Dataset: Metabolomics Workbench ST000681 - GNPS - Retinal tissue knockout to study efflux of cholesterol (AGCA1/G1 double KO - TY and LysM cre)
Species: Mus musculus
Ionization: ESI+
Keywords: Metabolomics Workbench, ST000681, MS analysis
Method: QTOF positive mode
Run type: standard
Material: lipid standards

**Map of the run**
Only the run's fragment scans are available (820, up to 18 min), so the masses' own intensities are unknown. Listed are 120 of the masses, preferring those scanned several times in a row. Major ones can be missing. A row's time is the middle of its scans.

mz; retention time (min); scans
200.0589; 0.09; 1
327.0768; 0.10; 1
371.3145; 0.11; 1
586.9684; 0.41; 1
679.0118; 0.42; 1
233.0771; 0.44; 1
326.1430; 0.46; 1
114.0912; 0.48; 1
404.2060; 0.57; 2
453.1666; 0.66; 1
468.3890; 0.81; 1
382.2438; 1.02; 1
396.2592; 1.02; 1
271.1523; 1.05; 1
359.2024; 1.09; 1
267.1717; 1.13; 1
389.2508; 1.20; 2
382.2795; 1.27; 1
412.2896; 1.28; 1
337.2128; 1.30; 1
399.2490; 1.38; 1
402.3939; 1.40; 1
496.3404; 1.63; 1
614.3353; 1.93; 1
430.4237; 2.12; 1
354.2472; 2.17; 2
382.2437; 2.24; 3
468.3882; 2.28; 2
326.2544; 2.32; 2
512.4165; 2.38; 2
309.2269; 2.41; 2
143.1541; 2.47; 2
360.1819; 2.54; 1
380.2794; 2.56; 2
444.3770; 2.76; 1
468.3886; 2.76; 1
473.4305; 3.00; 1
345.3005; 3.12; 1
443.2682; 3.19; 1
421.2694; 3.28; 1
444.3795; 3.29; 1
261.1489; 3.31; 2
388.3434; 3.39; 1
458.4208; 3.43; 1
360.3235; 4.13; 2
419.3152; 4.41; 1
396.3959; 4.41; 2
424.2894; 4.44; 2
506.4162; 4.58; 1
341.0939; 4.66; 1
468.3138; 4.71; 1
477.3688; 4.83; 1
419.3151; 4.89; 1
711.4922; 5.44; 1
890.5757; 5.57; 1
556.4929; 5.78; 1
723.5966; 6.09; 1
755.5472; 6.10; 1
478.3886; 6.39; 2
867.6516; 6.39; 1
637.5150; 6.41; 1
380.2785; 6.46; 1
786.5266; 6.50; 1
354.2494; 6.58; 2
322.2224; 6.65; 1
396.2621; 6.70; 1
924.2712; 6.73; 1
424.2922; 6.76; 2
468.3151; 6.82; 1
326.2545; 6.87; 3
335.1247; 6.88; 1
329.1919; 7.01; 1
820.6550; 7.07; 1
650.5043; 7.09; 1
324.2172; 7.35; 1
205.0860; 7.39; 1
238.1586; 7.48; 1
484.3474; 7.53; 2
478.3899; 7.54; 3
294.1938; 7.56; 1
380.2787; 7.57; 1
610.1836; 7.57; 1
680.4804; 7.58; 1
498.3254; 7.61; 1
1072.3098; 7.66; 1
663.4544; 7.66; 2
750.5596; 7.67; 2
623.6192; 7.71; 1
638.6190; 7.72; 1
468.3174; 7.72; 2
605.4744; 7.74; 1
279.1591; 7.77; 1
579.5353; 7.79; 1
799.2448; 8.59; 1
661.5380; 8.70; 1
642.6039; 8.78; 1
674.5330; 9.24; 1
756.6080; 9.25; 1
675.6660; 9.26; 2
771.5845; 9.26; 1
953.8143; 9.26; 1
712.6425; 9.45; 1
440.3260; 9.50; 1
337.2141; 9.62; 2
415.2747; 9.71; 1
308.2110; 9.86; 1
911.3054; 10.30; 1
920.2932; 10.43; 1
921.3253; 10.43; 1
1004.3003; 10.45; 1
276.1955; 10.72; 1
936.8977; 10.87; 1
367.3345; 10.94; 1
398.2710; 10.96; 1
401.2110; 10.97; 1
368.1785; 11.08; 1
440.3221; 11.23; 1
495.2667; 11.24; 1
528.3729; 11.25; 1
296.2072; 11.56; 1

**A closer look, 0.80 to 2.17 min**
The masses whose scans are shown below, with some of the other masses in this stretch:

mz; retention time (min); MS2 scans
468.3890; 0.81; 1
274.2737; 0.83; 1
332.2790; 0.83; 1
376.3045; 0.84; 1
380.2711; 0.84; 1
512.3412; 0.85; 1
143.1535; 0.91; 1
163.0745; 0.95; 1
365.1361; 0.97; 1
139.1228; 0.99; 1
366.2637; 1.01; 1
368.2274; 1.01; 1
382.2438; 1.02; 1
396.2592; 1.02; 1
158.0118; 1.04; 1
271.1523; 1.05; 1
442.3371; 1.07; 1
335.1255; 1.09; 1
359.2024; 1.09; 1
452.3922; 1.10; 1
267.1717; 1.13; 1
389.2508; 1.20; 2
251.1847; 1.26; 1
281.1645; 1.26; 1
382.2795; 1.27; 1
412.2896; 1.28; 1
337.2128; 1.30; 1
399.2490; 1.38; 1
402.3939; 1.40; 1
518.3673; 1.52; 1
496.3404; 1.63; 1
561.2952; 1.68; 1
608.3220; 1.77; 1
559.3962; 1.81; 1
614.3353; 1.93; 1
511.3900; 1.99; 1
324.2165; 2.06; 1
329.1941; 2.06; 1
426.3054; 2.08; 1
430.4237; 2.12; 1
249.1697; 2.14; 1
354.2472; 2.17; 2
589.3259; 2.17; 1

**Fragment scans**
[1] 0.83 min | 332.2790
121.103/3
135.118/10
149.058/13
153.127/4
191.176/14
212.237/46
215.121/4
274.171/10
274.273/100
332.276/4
Tentative composition C18H38NO4+. Confidence 0.76.
Fragment ions:
153.127 = C10H17O+
212.237 = C14H30N+
274.273 = C16H36NO2+ loss of C2H2O2
332.276 = C18H38NO4+ (precursor)

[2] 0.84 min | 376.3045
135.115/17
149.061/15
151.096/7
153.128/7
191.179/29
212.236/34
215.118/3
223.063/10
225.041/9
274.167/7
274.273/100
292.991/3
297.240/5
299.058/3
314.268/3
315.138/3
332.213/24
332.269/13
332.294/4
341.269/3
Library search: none. Candidate ion formulas, none certain: C20H42NO5+, score 0.27.

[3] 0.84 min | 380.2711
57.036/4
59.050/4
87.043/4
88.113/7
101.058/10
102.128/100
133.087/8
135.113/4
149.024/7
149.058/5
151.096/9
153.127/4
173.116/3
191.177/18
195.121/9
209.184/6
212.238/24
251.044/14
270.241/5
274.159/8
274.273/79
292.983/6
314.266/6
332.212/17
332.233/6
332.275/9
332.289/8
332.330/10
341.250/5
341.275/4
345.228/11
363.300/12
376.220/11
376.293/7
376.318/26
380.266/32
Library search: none. No confident formula. Fragments with one fitting formula: 133.087 C6H13O3+, 102.128 C6H16N+, 88.113 C5H14N+.

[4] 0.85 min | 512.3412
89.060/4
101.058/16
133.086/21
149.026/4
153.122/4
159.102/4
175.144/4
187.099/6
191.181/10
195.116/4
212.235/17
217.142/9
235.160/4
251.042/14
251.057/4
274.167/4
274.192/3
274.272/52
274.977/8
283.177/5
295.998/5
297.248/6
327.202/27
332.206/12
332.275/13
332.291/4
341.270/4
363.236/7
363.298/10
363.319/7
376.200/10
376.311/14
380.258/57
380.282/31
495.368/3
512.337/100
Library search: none. No confident formula. Mass differences fit C6H12O6 to 332.275. Fragments with one fitting formula: 159.102 C8H15O3+, 133.086 C6H13O3+, 89.060 C4H9O2+.

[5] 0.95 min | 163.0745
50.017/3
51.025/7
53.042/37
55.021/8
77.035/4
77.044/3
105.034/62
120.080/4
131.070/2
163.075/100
Tentative composition C10H11O2+. May be an in-source fragment. Confidence 0.78.
Fragment ions:
105.034 = C7H5O+ loss of C3H6O
163.075 = C10H11O2+ (precursor)

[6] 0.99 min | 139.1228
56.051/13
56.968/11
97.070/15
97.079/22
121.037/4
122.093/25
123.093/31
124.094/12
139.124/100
Likely formula C8H14N2 ([M+H]+, ion C8H15N2+).

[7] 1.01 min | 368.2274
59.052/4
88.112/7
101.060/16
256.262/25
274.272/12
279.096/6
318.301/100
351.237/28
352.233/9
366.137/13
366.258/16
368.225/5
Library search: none. No confident formula. Fragments with one fitting formula: 101.060 C5H9O2+, 88.112 C5H14N+.

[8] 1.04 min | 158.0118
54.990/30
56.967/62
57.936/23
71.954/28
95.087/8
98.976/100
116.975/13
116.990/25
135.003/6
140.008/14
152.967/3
Reads as inorganic or metal-containing ion. Confidence 0.80.

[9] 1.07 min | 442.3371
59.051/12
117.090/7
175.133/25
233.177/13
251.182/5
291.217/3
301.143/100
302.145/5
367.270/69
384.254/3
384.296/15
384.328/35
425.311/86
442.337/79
Likely formula C21H44O8 ([M+NH4]+, ion C21H48NO8+). Confidence 0.91.
Fragment ions:
117.090 = C6H13O2+
175.133 = C9H19O3+
233.177 = C15H23NO+•
367.270 = C18H39O7+ loss of C3H9NO
425.311 = C21H45O8+ loss of NH3
442.337 = C21H48NO8+ (precursor)
Chance of each structure for C21H44O8 [M+NH4]+:
PPG (7), CC(O)COC(C)COC(C)COC(C)COC(C)COC(C)COC(C)CO: 0.13
not listed: 0.87

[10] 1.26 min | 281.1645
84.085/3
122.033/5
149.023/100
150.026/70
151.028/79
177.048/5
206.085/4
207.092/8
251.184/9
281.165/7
Tentative composition C16H23O4+. The selected precursor is its M+2 isotope peak.

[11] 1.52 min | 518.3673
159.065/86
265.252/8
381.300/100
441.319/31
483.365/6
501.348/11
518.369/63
Tentatively 2,3-diacetyloxypropyl 12-acetyloxyoctadecanoate, CCCCCCC(CCCCCCCCCCC(=O)OCC(COC(C)=O)OC(C)=O)OC(C)=O or a related isomer (C27H48O8, [M+NH4]+). Confidence 0.52.
Fragment ions:
159.065 = C7H11O4+
265.252 = C18H33O+
381.300 = C23H41O4+
441.319 = C25H45O6+ loss of C2H7NO2
518.369 = C27H52NO8+ (precursor)
Chance of each structure for C27H48O8 [M+NH4]+:
2,3-diacetyloxypropyl 12-acetyloxyoctadecanoate, CCCCCCC(CCCCCCCCCCC(=O)OCC(COC(C)=O)OC(C)=O)OC(C)=O: 0.30
1,3-diacetyloxypropan-2-yl 12-acetyloxyoctadecanoate, CCCCCCC(CCCCCCCCCCC(=O)OC(COC(C)=O)COC(C)=O)OC(C)=O: 0.07
2,3-diacetyloxypropyl 10-acetyloxyoctadecanoate, CCCCCCCCC(CCCCCCCCC(=O)OCC(COC(C)=O)OC(C)=O)OC(C)=O: 0.04
not listed: 0.59

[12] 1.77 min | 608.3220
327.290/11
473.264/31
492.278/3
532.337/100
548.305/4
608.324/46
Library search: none. Candidate ion formulas, none certain: C30H51NNaO8S+, score 0.09.

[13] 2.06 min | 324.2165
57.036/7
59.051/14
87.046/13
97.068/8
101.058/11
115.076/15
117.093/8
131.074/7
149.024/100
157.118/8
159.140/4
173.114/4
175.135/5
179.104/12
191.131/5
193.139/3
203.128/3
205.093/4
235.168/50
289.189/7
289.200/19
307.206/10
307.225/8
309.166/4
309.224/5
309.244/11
Tentative composition C18H30NO4+. Confidence 0.83. Likely class: Benzene and substituted derivatives.
Fragment ions:
115.076 = C6H11O2+
149.024 = C8H5O3+
235.168 = C15H23O2+ loss of C3H7NO2

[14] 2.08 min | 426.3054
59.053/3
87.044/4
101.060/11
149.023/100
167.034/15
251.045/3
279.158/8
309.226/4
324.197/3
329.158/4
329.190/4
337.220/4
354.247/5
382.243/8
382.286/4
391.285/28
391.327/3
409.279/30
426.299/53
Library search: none. Candidate ion formulas, none certain: C24H44NO3S+, score 0.09. Mass differences fit NH3 to 409.279. Fragments with one fitting formula: 101.060 C5H9O2+.

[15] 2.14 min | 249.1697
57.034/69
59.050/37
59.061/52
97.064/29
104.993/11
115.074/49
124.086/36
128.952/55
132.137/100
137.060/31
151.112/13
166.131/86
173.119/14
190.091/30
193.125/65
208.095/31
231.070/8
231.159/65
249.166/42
Tentative composition C12H25O5+. This spectrum alone may not be enough to confirm it. Some main peaks are unassigned, so the spectrum may be mixed.

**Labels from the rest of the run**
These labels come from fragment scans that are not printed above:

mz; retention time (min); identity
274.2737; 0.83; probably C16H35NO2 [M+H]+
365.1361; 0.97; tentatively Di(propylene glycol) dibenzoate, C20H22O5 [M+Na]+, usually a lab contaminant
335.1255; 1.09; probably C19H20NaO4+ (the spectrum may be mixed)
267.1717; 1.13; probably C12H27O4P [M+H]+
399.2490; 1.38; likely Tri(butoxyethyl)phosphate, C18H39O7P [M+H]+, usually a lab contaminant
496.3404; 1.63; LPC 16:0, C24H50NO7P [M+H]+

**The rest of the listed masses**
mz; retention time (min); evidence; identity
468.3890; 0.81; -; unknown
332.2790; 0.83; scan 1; tentatively C18H38NO4+
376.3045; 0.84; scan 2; unknown
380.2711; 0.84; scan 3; unknown
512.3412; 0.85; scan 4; unknown
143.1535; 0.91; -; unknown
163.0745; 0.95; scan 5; tentatively C10H11O2+
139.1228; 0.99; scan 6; probably C8H14N2 [M+H]+
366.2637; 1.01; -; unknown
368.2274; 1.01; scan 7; unknown
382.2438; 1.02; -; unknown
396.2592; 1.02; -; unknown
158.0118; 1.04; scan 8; probably an inorganic or metal-containing ion
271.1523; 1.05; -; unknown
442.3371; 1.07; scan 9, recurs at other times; probably C21H44O8 [M+NH4]+ (perhaps background, or a peak's tail)
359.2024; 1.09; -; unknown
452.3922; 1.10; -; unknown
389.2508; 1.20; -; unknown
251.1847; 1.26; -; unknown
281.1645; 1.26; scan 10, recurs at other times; perhaps an isotope peak of C16H23O4+ (perhaps background, or a peak's tail)
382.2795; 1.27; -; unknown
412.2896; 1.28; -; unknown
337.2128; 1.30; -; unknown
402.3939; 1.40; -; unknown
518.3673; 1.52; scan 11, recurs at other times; tentatively 2,3-diacetyloxypropyl 12-acetyloxyoctadecanoate or an isomer, C27H48O8 [M+NH4]+ (perhaps background, or a peak's tail)
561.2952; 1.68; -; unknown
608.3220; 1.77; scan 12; unknown
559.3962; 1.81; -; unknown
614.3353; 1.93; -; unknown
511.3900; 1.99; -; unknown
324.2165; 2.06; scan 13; tentatively C18H30NO4+
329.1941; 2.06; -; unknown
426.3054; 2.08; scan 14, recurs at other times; unknown (perhaps background, or a peak's tail)
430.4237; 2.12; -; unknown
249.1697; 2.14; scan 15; tentatively C12H25O5+ (the spectrum may be mixed)
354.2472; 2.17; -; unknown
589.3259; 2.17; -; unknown